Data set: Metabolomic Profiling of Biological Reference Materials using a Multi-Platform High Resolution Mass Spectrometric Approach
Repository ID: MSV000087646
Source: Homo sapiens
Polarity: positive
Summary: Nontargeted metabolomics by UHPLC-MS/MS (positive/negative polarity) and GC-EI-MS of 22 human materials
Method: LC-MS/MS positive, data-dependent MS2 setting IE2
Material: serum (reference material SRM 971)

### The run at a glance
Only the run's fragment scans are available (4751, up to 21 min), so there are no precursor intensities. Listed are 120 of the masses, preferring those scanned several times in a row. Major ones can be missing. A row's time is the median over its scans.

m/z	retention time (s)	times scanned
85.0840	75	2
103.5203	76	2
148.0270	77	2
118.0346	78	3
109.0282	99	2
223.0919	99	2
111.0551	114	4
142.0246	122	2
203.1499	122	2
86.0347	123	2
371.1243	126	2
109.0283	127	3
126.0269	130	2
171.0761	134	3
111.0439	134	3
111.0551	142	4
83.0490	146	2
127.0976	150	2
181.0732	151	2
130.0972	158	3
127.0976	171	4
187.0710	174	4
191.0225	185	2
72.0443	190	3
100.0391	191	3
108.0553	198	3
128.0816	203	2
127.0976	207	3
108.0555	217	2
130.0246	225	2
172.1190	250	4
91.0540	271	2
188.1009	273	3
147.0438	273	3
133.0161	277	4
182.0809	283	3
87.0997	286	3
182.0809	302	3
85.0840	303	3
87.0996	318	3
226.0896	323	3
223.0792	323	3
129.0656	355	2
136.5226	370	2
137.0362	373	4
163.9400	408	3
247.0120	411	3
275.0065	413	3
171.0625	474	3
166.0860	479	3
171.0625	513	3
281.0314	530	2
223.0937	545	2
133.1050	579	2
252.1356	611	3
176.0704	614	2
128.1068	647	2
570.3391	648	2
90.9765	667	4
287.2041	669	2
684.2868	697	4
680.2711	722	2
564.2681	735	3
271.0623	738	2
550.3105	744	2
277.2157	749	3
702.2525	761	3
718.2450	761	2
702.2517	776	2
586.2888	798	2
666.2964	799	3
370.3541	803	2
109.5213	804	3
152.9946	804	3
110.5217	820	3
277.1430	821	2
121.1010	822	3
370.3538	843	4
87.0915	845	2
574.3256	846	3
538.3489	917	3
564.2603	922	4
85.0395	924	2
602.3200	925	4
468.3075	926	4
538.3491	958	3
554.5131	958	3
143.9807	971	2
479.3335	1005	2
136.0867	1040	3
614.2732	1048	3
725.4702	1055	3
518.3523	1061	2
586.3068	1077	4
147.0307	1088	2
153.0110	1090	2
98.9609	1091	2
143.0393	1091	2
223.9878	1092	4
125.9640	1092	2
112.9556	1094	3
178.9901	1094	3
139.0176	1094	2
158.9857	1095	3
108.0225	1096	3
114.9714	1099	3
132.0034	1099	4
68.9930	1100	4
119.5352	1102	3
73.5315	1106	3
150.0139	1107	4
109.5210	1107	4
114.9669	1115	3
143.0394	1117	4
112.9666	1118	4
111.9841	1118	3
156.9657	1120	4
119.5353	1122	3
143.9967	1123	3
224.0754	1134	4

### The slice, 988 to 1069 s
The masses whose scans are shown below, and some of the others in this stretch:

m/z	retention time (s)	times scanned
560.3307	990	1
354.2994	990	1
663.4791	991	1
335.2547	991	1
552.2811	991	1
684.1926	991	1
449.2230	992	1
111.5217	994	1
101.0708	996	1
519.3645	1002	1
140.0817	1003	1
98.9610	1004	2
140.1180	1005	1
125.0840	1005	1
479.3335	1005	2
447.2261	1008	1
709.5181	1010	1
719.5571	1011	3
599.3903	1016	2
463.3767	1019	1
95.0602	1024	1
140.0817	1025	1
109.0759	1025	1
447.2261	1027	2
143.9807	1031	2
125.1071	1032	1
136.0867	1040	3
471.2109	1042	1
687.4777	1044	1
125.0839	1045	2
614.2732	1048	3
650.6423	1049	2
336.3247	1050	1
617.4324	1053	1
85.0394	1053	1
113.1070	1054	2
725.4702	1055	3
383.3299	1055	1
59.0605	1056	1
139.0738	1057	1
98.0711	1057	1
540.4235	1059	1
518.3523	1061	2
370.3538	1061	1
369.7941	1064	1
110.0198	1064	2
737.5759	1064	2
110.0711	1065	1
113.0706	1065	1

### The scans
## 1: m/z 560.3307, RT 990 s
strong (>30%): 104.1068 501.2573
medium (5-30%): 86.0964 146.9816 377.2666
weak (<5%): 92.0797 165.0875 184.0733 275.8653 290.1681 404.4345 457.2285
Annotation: Probably LPC 18:1;O, C26H52NO8P, as [M+Na]+.
Assigned peaks: 501.2573 = C23H43NaO8P+ loss of C3H9N; 146.9816 = C2H5NaO4P+; 104.1068 = C5H14NO+; 86.0964 = C5H12N+

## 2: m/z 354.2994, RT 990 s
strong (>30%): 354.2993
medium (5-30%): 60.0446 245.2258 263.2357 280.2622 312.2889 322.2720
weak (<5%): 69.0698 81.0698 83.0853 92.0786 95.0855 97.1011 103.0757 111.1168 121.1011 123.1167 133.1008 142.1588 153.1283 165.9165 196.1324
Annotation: The ion is C21H40NO3+. Likely class: Fatty Acyls.
Assigned peaks: 354.2993 = C21H40NO3+ (precursor); 312.2889 = C19H38NO2+ loss of C2H2O; 280.2622 = C18H34NO+ loss of C3H6O2; 263.2357 = C18H31O+ loss of C3H9NO2; 245.2258 = C18H29+; 196.1324 = C11H18NO2+; 142.1588 = C9H20N+; 133.1008 = C10H13+; 123.1167 = C9H15+; 121.1011 = C9H13+; 111.1168 = C8H15+; 103.0757 = C5H11O2+; 97.1011 = C7H13+; 95.0855 = C7H11+; 83.0853 = C6H11+; 81.0698 = C6H9+; 69.0698 = C5H9+; 60.0446 = C2H6NO+

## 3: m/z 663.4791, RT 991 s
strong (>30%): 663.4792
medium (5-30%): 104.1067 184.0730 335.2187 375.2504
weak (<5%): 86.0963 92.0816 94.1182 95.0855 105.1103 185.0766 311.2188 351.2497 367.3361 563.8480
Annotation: Fragments with one fitting formula: 104.1067 C5H14NO+, 95.0855 C7H11+, 86.0963 C5H12N+. Possible markers: 104.1067 (choline).

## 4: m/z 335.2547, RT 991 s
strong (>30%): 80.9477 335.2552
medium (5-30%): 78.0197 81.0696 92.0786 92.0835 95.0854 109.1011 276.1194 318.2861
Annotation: Fragments with one fitting formula: 109.1011 C8H13+, 95.0854 C7H11+, 81.0696 C6H9+.

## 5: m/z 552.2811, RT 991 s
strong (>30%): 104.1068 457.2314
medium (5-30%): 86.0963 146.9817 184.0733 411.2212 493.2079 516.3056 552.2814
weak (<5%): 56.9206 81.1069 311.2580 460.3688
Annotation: Precursor loses HCl to 516.3056, C3H9N to 493.2079. Fragments with one fitting formula: 104.1068 C5H14NO+, 86.0963 C5H12N+. Possible markers: 104.1068 (choline).

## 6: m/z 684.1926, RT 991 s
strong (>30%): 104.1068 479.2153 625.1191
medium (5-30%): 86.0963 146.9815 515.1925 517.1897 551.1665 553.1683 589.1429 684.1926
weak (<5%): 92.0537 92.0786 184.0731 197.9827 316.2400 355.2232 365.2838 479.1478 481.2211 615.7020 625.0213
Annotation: Precursor loses C3H9N to 625.1191. Fragments with one fitting formula: 104.1068 C5H14NO+, 86.0963 C5H12N+. Possible markers: 104.1068 (choline).

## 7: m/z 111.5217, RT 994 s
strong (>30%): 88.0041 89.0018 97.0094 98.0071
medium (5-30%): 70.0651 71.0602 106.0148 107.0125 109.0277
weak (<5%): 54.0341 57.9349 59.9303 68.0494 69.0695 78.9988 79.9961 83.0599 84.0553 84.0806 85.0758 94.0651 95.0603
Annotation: No confident match or formula.

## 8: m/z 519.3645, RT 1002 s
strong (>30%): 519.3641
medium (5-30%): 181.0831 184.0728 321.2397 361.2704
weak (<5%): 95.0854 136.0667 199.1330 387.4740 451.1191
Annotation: Candidate ion formulas, none certain: C29H52NaO6+, score 0.24. Fragments with one fitting formula: 95.0854 C7H11+.

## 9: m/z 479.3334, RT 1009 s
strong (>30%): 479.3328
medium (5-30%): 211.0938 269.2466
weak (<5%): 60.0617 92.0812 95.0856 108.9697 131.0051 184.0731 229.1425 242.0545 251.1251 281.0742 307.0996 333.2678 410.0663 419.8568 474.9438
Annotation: C26H48NaO6+; most likely C26H48O6 as [M+Na]+. No structure assigned. Likely class: Fatty Acyls.
Assigned peaks: 479.3328 = C26H48NaO6+ (precursor); 269.2466 = C17H33O2+; 251.1251 = C12H20NaO4+; 229.1425 = C12H21O4+; 211.0938 = C9H16NaO4+; 95.0856 = C7H11+
Possible structures for C26H48O6 [M+Na]+ (probability): CCCCCCCCCCCCCC(=O)OCC(C)OC(=O)CCCCCCCC(=O)O (in silico) 0.15; 9-(3-dodecanoyloxy-2,2-dimethylpropoxy)-9-oxononanoic acid, CCCCCCCCCCCC(=O)OCC(C)(C)COC(=O)CCCCCCCC(=O)O 0.04; not listed 0.81

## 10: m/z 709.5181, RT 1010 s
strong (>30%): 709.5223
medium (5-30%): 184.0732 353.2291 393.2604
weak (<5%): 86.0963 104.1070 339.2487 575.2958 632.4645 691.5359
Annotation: Fragments with one fitting formula: 104.1070 C5H14NO+, 86.0963 C5H12N+.

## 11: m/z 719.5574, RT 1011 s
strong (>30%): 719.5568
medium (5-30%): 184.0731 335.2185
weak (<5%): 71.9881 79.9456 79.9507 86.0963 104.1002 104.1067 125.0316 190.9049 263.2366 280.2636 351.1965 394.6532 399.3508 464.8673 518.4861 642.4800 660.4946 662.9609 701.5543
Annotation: Fragments with one fitting formula: 104.1067 C5H14NO+, 86.0963 C5H12N+. Possible markers: 104.1067 (choline).

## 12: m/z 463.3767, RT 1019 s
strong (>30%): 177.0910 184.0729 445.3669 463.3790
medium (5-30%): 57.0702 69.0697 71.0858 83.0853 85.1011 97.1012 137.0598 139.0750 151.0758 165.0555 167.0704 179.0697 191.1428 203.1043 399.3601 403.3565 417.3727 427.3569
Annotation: Precursor loses H2O to 445.3669, 2 H2O to 427.3569, CH2O2 to 417.3727, C2H4O2 to 403.3565. Fragments with one fitting formula: 167.0704 C9H11O3+, 151.0758 C9H11O2+, 137.0598 C8H9O2+, 97.1012 C7H13+, 85.1011 C6H13+, 83.0853 C6H11+, 71.0858 C5H11+, 69.0697 C5H9+, 57.0702 C4H9+.

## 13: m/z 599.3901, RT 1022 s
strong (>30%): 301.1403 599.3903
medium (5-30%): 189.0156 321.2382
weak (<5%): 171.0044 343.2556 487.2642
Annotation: C34H56NaO7+; most likely C34H56O7 as [M+Na]+. No structure assigned.
Assigned peaks: 599.3903 = C34H56NaO7+ (precursor); 487.2642 = C26H40NaO7+; 301.1403 = C16H22NaO4+; 189.0156 = C8H6NaO4+

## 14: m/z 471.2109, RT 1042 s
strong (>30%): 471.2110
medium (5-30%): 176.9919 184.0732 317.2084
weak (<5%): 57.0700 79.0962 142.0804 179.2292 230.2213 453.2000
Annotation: Precursor loses H2O to 453.2000. Fragments with one fitting formula: 57.0700 C4H9+.

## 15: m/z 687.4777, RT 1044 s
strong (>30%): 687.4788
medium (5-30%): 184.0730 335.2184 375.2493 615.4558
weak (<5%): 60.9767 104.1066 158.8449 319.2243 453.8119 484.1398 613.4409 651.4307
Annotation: Candidate ion formulas, none certain: C36H67N2O10+, score 0.14. Fragments with one fitting formula: 104.1066 C5H14NO+.

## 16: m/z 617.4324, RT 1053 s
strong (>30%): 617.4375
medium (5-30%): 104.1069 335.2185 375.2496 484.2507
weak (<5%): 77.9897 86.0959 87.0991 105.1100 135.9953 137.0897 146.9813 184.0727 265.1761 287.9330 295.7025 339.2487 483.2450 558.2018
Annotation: Fragments with one fitting formula: 104.1069 C5H14NO+, 86.0959 C5H12N+. Possible markers: 104.1069 (choline).

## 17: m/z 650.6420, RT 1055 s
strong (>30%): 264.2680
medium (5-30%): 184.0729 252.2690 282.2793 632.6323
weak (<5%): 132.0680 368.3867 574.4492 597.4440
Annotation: Cer 18:1;O2/24:0, C42H83NO3, [M+H]+; ceramide by its class-specific fragments.
Assigned peaks: 632.6323 = C42H82NO2+ loss of H2O; 282.2793 = C18H36NO+; 264.2680 = C18H34N+; 252.2690 = C17H34N+

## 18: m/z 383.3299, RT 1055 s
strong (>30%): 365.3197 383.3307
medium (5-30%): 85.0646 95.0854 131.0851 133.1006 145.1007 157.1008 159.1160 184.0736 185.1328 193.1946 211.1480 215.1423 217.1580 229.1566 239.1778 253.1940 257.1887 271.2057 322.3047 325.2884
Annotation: The ion is C27H43O+. Likely class: Steroids and steroid derivatives.
Assigned peaks: 383.3307 = C27H43O+ (precursor); 365.3197 = C27H41+ loss of H2O; 325.2884 = C24H37+ loss of C3H6O; 271.2057 = C19H27O+; 257.1887 = C18H25O+; 253.1940 = C19H25+; 217.1580 = C15H21O+; 215.1423 = C15H19O+; 211.1480 = C16H19+; 193.1946 = C14H25+; 185.1328 = C14H17+; 159.1160 = C12H15+; 157.1008 = C12H13+; 145.1007 = C11H13+; 133.1006 = C10H13+; 131.0851 = C10H11+; 95.0854 = C7H11+; 85.0646 = C5H9O+

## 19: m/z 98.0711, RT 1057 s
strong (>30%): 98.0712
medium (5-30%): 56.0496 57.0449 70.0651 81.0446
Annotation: The ion is C4H8N3+.
Assigned peaks: 98.0712 = C4H8N3+ (precursor); 81.0446 = C4H5N2+ loss of NH3; 57.0449 = C2H5N2+ loss of C2H3N; 56.0496 = C3H6N+ loss of CH2N2

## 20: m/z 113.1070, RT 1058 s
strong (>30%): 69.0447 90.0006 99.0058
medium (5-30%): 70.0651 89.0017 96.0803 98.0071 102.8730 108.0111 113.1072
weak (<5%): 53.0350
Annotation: C6H13N2+; most likely C6H12N2 as [M+H]+. No structure assigned.

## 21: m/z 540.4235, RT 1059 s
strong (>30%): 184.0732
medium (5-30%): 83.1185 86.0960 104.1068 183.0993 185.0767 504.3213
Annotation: Fragments with one fitting formula: 104.1068 C5H14NO+, 86.0960 C5H12N+.

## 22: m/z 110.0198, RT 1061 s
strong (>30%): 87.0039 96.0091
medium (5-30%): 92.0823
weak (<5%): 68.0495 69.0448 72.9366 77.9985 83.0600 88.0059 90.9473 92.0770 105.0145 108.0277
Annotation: Likely inorganic or metal-containing ion.

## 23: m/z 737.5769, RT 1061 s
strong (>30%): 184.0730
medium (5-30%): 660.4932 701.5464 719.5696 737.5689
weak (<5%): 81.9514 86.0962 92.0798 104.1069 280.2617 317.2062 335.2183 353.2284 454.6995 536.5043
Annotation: Lipid PC 31:0 (C39H78NO8P, [M+NH4]+); chains and positions are not fixed.
Assigned peaks: 719.5696 = C39H80N2O7P+ loss of H2O; 660.4932 = C36H71NO7P+; 184.0730 = C5H15NO4P+

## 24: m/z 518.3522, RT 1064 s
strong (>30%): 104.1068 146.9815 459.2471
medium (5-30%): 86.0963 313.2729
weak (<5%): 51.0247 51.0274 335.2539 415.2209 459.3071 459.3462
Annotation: Ion formula probably C23H52NO11+. The call may need more than this one scan. Some main peaks are unassigned, so the spectrum may be mixed.

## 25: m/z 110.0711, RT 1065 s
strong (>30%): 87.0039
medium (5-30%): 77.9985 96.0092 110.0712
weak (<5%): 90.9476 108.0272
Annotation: Ion formula probably C5H8N3+. A better scan would help confirm this. Some main peaks are unassigned, so the spectrum may be mixed.

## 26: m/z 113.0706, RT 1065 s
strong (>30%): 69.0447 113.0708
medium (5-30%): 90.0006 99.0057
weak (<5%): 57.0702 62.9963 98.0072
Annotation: [M+H]+ of C5H8N2O; best candidate, uncertain: OCCn1ccnc1. Likely class: Azoles.
Assigned peaks: 113.0708 = C5H9N2O+ (precursor); 69.0447 = C3H5N2+ loss of C2H4O; 57.0702 = C4H9+ loss of CN2O
Possible structures for C5H8N2O [M+H]+ (probability): OCCn1ccnc1 0.50; not listed 0.50

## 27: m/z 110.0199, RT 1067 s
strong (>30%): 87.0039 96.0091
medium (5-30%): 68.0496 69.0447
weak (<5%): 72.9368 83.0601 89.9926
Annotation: Likely inorganic or metal-containing ion. A better scan would help confirm this.

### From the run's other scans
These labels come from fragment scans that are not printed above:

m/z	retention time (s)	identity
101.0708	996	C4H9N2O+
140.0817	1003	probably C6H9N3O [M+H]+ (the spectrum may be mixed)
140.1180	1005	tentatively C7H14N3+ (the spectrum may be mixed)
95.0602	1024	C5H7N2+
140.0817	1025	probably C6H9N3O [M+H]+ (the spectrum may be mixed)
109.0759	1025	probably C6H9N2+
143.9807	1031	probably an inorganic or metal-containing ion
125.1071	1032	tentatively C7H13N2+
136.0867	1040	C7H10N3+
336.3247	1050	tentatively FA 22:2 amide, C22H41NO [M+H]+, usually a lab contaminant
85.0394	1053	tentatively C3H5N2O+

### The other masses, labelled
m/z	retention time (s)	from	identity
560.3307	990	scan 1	likely LPC 18:1;O, C26H52NO8P [M+Na]+
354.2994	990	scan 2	C21H40NO3+
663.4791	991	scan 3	unknown
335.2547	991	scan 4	unknown
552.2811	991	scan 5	unknown
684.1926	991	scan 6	unknown
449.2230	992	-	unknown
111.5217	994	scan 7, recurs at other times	unknown (perhaps background, or a peak's tail)
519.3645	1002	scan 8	unknown
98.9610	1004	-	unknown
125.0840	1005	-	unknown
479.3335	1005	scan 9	probably C26H48O6 [M+Na]+
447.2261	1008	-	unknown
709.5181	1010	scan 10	unknown
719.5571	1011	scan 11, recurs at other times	unknown (perhaps background, or a peak's tail)
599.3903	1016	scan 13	probably C34H56O7 [M+Na]+
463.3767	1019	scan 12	unknown
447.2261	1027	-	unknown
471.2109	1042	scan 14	unknown
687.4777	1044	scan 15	unknown
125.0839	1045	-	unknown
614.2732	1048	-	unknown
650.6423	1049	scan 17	Cer 18:1;O2/24:0, C42H83NO3 [M+H]+
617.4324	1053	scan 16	unknown
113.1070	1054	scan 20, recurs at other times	probably C6H12N2 [M+H]+ (perhaps background, or a peak's tail)
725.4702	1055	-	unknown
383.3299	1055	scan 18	C27H43O+
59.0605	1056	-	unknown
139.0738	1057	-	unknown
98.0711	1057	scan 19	C4H8N3+
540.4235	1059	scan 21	unknown
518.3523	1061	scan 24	tentatively C23H52NO11+ (the spectrum may be mixed)
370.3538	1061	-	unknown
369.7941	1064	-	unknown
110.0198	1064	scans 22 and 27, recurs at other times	probably an inorganic or metal-containing ion (perhaps background, or a peak's tail)
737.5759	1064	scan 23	PC 31:0, C39H78NO8P [M+NH4]+
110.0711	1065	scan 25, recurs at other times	tentatively C5H8N3+ (the spectrum may be mixed) (perhaps background, or a peak's tail)
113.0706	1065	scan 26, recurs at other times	tentatively OCCn1ccnc1, C5H8N2O [M+H]+ (perhaps background, or a peak's tail)